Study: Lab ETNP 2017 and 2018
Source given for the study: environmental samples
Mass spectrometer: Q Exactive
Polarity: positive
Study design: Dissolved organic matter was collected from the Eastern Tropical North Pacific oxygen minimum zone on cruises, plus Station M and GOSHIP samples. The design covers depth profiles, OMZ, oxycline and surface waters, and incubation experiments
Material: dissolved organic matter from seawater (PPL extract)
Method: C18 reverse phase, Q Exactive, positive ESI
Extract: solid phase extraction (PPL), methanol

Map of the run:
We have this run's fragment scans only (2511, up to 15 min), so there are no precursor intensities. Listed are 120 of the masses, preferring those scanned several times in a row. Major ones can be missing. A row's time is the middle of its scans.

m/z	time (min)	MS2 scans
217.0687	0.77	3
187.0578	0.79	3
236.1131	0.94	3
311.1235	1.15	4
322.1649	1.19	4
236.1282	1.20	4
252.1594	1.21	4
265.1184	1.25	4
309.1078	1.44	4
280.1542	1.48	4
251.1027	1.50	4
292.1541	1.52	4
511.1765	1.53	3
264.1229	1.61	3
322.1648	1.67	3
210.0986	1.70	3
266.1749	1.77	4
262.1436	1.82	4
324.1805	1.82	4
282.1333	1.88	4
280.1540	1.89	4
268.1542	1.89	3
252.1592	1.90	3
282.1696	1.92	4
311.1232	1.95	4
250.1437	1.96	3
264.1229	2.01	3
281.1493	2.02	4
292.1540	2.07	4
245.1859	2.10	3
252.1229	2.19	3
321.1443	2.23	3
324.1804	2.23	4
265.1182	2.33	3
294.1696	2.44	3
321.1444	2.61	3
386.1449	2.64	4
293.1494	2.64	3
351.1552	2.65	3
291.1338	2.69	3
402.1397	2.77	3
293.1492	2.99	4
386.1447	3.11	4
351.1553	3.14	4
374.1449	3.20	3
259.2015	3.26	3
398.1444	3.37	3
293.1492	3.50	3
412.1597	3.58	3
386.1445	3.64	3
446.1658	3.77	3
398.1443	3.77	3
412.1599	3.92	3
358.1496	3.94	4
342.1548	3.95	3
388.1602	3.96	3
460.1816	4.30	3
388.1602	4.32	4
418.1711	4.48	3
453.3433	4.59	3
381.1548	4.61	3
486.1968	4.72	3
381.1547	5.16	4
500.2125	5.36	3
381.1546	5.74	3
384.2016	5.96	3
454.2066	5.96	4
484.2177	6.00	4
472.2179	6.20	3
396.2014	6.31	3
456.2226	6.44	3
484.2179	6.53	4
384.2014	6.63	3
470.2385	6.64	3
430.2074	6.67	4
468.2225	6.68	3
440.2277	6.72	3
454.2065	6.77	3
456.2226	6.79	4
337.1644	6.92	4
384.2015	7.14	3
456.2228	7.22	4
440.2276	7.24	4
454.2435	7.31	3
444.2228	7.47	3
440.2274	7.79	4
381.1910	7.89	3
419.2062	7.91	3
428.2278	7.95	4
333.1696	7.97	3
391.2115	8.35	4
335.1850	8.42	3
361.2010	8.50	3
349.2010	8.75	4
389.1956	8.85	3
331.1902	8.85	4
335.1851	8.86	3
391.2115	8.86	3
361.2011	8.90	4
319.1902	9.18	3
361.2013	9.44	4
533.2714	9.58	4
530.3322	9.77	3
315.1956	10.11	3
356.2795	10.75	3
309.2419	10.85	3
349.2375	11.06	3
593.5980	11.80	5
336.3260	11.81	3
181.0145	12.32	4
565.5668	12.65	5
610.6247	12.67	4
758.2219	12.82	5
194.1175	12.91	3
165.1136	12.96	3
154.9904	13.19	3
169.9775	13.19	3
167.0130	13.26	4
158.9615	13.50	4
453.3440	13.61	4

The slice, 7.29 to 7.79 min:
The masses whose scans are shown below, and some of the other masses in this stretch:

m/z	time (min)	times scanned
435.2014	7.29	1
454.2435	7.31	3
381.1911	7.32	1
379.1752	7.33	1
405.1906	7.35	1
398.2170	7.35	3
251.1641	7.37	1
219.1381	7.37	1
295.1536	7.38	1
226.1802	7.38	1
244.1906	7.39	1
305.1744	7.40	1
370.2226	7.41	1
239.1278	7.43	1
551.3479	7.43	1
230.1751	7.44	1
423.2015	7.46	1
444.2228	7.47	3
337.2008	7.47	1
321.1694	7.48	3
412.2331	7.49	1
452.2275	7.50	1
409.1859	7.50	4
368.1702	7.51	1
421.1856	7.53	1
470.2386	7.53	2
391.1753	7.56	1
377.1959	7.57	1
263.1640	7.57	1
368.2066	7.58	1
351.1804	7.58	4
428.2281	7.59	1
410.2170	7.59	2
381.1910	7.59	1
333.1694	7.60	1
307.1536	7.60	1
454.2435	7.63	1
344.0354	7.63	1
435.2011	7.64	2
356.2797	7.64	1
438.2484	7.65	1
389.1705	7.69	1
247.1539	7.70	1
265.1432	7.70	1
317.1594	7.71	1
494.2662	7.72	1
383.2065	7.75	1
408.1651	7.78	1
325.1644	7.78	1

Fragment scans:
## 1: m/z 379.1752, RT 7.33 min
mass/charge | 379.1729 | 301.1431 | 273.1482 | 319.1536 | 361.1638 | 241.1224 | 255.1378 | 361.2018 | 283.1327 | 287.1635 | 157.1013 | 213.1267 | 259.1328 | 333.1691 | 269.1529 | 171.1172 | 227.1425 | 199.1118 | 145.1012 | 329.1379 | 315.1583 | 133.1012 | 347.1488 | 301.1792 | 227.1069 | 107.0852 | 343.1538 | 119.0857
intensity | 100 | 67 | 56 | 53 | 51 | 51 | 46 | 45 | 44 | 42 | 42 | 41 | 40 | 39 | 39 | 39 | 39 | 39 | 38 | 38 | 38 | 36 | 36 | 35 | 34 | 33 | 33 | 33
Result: Assigned ions: 361.1638 C20H25O6+, 319.1536 C18H23O5+, 301.1431 C18H21O4+, 273.1482 C17H21O3+, 255.1378 C17H19O2+, 241.1224 C16H17O2+. The ion is C20H27O7+.

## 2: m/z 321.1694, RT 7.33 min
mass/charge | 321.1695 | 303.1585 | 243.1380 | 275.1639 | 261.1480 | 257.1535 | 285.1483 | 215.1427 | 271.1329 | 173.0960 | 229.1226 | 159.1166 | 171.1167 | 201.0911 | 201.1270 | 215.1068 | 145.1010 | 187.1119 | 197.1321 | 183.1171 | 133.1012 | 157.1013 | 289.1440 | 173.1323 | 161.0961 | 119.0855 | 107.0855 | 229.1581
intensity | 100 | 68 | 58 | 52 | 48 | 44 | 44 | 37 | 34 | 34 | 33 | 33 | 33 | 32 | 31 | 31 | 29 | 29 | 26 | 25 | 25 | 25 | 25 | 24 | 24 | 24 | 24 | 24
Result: Peaks explained: 303.1585 C18H23O4+, 275.1639 C17H23O3+, 243.1380 C16H19O2+. The ion is C18H25O5+.

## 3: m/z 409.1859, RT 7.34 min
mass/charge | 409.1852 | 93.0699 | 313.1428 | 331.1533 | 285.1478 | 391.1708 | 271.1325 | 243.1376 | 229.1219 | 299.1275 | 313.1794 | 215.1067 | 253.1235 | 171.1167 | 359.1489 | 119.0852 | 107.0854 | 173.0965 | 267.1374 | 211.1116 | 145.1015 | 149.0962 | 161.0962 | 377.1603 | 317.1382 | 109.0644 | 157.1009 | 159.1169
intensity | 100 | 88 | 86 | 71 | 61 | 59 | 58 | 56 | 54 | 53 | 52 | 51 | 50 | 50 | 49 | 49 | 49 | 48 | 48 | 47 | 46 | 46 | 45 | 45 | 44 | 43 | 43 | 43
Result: Fragment formulas: 313.1428 C19H21O4+, 93.0699 C7H9+. The ion is C21H29O8+.

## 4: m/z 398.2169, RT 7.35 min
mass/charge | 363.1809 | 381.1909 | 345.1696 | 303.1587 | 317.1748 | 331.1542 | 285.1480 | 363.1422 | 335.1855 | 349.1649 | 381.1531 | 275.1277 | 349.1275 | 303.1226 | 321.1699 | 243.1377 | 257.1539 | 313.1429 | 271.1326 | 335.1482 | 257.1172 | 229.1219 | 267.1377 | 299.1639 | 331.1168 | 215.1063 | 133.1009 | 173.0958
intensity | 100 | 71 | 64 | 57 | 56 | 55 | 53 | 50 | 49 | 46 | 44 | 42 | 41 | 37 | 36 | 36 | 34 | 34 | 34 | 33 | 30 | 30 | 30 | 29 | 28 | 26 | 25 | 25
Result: Fragments: 381.1909 C20H29O7+, 363.1809 C20H27O6+, 345.1696 C20H25O5+. Likely formula C20H28O7 ([M+NH4]+, ion C20H32NO7+).

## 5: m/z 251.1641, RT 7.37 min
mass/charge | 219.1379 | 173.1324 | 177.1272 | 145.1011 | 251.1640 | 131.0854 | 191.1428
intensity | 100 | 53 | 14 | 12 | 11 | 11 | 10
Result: Peaks explained: 219.1379 C14H19O2+, 177.1272 C12H17O+, 173.1324 C13H17+, 145.1011 C11H13+. The ion is C15H23O3+.

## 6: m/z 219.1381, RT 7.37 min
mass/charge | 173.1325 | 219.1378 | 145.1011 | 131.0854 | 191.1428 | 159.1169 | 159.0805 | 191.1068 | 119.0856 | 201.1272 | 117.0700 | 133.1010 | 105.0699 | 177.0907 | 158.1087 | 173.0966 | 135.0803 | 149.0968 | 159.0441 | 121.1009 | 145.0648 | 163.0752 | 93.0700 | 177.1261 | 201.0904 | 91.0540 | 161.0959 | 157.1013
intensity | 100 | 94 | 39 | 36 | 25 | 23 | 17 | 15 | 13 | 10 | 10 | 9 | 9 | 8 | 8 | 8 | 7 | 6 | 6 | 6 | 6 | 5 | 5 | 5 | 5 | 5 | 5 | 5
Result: Fragment formulas: 191.1428 C13H19O+, 173.1325 C13H17+, 145.1011 C11H13+, 131.0854 C10H11+. The ion is C14H19O2+.

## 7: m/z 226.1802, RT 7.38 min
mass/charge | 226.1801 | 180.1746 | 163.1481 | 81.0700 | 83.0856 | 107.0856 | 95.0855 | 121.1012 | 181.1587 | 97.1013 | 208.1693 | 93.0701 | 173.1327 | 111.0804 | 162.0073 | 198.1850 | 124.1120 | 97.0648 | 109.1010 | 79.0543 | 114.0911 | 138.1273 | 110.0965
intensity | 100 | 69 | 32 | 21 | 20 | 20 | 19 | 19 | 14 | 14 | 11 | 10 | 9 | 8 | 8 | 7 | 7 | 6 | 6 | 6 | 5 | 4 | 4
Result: Fragments: 180.1746 C12H22N+, 163.1481 C12H19+. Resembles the [M+H-H2O]+ spectrum of Brassylic acid (O=C(O)CCCCCCCCCCCC(=O)O, m/z 227.1642); the precursor differs by +HN -O. Ion formula C13H24NO2+. Suggests O replaced by NH (such as acid to amide). The link is tentative.

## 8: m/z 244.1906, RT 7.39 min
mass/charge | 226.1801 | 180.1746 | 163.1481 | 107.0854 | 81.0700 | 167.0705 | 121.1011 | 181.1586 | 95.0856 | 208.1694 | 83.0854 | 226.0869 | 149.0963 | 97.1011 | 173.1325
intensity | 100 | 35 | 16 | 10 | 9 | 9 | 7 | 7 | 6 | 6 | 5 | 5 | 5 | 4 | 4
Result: Assigned product ions: 226.1801 C13H24NO2+, 180.1746 C12H22N+, 163.1481 C12H19+, 107.0854 C8H11+. Likely formula C13H25NO3 ([M+H]+, ion C13H26NO3+). Likely class: Fatty Acyls.
Structure candidates for C13H25NO3 [M+H]+, most likely first: 21% 13-amino-13-oxotridecanoic acid, NC(=O)CCCCCCCCCCCC(=O)O (in silico); 79% something else

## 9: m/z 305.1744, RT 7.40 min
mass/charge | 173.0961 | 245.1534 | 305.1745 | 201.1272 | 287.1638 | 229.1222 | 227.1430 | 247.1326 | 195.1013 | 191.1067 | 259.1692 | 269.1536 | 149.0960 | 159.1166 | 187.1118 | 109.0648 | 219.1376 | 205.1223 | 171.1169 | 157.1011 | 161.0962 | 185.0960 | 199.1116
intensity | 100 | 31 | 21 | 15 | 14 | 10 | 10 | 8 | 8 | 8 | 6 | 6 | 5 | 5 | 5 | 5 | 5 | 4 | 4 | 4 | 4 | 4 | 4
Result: Peaks explained: 245.1534 C16H21O2+, 173.0961 C12H13O+. The ion is C18H25O4+.

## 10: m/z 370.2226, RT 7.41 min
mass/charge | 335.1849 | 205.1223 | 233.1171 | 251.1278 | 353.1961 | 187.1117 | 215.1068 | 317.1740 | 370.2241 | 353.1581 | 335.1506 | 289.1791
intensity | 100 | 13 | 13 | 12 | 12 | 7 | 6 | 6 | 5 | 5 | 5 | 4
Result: Fragments: 353.1961 C19H29O6+, 335.1849 C19H27O5+, 317.1740 C19H25O4+, 251.1278 C14H19O4+, 205.1223 C13H17O2+, 187.1117 C13H15O+. Likely formula C19H28O6 ([M+NH4]+, ion C19H32NO6+).

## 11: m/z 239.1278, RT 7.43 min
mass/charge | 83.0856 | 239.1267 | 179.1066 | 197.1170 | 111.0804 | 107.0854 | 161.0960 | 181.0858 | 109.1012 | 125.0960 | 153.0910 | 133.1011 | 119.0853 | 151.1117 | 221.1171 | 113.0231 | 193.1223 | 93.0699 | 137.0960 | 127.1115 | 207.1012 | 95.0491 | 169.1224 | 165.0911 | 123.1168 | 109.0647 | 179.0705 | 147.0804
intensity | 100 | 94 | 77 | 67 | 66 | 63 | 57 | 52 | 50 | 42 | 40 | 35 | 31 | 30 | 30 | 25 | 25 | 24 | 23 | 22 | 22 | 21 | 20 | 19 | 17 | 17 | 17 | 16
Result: Peaks explained: 197.1170 C11H17O3+, 179.1066 C11H15O2+, 161.0960 C11H13O+, 111.0804 C7H11O+, 107.0854 C8H11+, 83.0856 C6H11+. The ion is C13H19O4+.

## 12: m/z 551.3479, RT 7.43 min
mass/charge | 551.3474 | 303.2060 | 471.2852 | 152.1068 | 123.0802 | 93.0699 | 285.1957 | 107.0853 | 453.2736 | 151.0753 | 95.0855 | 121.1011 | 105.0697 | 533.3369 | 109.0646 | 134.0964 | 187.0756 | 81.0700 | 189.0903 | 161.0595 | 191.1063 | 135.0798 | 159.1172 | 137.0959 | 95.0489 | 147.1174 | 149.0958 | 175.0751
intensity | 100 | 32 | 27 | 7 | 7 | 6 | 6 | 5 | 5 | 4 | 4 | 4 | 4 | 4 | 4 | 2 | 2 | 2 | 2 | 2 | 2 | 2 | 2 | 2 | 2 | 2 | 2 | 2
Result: Fragments: 471.2852 C27H39N2O5+, 303.2060 C18H27N2O2+, 152.1068 C9H14NO+. The ion is C33H47N2O5+.

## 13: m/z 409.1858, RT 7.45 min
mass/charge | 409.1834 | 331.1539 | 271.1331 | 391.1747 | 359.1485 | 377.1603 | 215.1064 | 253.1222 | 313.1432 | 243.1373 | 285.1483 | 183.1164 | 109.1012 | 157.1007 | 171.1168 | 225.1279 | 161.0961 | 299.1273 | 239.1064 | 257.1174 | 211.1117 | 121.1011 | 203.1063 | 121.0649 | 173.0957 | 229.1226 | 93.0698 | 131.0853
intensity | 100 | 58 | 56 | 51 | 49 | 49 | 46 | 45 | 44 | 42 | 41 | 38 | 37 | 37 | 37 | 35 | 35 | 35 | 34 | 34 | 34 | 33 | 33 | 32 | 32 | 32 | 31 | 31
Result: Fragment formulas: 391.1747 C21H27O7+, 331.1539 C19H23O5+, 271.1331 C17H19O3+. The ion is C21H29O8+.

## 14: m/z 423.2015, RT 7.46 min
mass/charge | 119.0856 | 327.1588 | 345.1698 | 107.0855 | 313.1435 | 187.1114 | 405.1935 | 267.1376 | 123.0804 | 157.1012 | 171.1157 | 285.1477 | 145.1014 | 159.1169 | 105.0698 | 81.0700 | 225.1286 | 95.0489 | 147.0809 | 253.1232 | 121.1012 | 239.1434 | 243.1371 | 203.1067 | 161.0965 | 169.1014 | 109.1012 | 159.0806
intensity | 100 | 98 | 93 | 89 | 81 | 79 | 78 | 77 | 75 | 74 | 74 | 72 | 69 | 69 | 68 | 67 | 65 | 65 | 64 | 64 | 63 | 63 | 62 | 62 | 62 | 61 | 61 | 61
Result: Assigned product ions: 345.1698 C20H25O5+, 327.1588 C20H23O4+, 119.0856 C9H11+, 107.0855 C8H11+. Likely formula C22H30O8 ([M+H]+, ion C22H31O8+).

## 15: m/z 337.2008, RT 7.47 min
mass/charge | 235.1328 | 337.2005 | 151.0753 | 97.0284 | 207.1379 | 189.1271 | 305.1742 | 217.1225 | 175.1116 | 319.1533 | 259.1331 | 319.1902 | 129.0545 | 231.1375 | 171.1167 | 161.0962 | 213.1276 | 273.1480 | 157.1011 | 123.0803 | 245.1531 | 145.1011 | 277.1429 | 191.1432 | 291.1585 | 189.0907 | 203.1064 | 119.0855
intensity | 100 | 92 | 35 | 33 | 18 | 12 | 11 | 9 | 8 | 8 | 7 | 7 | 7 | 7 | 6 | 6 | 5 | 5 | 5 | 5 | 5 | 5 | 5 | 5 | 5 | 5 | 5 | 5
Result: Peaks explained: 305.1742 C18H25O4+, 235.1328 C14H19O3+, 207.1379 C13H19O2+, 189.1271 C13H17O+, 151.0753 C9H11O2+, 97.0284 C5H5O2+. The ion is C19H29O5+.

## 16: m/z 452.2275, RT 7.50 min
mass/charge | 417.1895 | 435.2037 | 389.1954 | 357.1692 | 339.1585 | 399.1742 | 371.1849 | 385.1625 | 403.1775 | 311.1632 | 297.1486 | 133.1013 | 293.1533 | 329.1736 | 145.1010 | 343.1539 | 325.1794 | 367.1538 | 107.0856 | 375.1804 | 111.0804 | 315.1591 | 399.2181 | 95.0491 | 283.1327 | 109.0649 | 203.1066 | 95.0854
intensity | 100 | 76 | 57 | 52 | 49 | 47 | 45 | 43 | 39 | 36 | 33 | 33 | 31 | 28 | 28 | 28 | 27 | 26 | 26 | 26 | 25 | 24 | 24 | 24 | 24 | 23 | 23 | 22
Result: Peaks explained: 417.1895 C23H29O7+, 389.1954 C22H29O6+, 357.1692 C21H25O5+, 339.1585 C21H23O4+. Likely formula C23H30O8 ([M+NH4]+, ion C23H34NO8+).

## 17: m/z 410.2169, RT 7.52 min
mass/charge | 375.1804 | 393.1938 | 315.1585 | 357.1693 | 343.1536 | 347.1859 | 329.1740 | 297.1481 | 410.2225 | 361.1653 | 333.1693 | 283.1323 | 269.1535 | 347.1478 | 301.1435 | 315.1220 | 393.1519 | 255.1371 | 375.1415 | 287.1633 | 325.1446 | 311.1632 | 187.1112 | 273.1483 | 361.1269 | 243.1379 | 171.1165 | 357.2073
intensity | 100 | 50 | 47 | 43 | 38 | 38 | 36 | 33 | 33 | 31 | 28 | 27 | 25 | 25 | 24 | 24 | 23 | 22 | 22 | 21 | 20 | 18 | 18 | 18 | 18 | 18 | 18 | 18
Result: Fragments: 375.1804 C21H27O6+, 357.1693 C21H25O5+, 315.1585 C19H23O4+. Likely formula C21H28O7 ([M+NH4]+, ion C21H32NO7+).

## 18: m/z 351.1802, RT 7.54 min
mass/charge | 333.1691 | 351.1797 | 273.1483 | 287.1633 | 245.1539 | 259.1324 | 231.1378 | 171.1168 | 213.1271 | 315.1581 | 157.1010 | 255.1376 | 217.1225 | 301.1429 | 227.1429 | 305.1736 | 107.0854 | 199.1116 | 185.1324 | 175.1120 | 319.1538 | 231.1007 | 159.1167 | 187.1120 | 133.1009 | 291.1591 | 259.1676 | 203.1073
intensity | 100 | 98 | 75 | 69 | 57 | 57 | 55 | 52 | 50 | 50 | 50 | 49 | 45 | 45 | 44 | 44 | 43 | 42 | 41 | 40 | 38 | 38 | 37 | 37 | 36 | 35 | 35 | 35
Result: Fragment formulas: 333.1691 C19H25O5+, 287.1633 C18H23O3+, 273.1483 C17H21O3+, 245.1539 C16H21O2+. The ion is C19H27O6+.

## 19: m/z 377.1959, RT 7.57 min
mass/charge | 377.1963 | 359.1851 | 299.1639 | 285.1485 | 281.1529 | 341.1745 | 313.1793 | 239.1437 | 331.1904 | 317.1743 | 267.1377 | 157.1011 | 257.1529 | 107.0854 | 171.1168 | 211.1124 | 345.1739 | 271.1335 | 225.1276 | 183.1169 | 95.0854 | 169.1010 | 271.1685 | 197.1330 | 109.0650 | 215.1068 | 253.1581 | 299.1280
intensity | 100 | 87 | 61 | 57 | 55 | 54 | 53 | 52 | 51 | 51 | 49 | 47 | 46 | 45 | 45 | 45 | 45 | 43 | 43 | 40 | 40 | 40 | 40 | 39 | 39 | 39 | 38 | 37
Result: Fragment formulas: 359.1851 C21H27O5+, 341.1745 C21H25O4+, 313.1793 C20H25O3+, 299.1639 C19H23O3+, 285.1485 C18H21O3+, 281.1529 C19H21O2+. Likely formula C21H28O6 ([M+H]+, ion C21H29O6+).

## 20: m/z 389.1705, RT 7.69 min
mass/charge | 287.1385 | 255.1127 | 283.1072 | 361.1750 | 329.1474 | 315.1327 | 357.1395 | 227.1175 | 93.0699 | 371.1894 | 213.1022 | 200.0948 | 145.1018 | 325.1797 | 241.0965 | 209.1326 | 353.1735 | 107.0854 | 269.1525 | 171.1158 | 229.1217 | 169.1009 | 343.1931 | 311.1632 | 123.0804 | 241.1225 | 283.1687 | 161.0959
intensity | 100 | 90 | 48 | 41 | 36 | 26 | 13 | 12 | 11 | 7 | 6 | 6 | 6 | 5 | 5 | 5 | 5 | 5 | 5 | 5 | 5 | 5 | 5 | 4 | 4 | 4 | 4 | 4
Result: Fragment formulas: 287.1385 C16H19N2O3+, 283.1072 C16H15N2O3+, 255.1127 C15H15N2O2+. Likely formula C20H24N2O6 ([M+H]+, ion C20H25N2O6+).

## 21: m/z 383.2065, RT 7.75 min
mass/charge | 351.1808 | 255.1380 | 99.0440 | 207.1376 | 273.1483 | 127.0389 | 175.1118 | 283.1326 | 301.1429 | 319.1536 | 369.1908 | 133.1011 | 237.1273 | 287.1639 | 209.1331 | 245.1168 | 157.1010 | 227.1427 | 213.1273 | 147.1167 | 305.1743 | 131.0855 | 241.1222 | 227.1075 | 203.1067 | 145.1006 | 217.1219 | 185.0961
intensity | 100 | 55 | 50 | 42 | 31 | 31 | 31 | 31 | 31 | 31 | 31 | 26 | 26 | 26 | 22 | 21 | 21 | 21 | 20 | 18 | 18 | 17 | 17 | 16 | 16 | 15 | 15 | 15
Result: Peaks explained: 351.1808 C19H27O6+, 255.1380 C17H19O2+, 207.1376 C13H19O2+, 99.0440 C5H7O2+. Likely formula C20H30O7 ([M+H]+, ion C20H31O7+).

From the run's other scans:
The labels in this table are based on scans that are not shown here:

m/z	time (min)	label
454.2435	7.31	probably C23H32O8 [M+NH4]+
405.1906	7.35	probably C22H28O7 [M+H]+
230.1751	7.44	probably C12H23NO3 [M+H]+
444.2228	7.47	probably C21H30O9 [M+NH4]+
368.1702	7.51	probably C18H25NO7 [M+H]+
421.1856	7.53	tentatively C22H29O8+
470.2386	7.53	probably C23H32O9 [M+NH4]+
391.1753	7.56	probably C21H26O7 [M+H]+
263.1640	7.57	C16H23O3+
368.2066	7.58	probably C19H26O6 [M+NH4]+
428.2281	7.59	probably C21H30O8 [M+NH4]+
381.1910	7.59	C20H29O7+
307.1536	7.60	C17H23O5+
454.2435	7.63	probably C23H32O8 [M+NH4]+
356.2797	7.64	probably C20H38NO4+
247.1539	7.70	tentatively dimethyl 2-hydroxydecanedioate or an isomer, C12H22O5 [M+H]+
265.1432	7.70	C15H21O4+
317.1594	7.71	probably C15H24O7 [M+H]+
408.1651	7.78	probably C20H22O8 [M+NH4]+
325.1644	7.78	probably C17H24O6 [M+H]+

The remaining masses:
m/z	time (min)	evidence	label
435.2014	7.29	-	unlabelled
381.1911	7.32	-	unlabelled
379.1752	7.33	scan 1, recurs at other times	C20H27O7+ (perhaps background, or a peak's tail)
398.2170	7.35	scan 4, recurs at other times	probably C20H28O7 [M+NH4]+ (perhaps background, or a peak's tail)
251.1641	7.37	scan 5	C15H23O3+
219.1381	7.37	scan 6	C14H19O2+
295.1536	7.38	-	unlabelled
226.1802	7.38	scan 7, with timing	probably [M+H-H2O]+ of the molecule that gives 244.1906 (C13H25NO3)
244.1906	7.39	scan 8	probably C13H25NO3 [M+H]+
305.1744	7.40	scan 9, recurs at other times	C18H25O4+ (perhaps background, or a peak's tail)
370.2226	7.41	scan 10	probably C19H28O6 [M+NH4]+
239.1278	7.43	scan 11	C13H19O4+
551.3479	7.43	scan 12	C33H47N2O5+
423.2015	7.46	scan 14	probably C22H30O8 [M+H]+
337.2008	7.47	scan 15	C19H29O5+
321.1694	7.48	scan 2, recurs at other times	C18H25O5+ (perhaps background, or a peak's tail)
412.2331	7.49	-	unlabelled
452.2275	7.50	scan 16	probably C23H30O8 [M+NH4]+
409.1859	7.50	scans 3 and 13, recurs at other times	C21H29O8+ (perhaps background, or a peak's tail)
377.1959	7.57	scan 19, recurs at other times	probably C21H28O6 [M+H]+ (perhaps background, or a peak's tail)
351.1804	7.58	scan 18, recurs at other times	C19H27O6+ (perhaps background, or a peak's tail)
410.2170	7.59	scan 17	probably C21H28O7 [M+NH4]+
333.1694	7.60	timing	probably [M+H-H2O]+ of the molecule that gives 368.2066 (C19H26O6)
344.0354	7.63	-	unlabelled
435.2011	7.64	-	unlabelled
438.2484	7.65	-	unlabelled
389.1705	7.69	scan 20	probably C20H24N2O6 [M+H]+
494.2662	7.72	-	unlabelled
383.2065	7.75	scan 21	probably C20H30O7 [M+H]+

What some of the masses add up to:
- At 7.39 min, 2 masses probably come from one molecule, C13H25NO3: 244.1906 [M+H]+ and 226.1802 [M+H-H2O]+.
- At 7.58 min, 2 masses probably come from one molecule, C19H26O6: 368.2066 [M+NH4]+ and 333.1694 [M+H-H2O]+.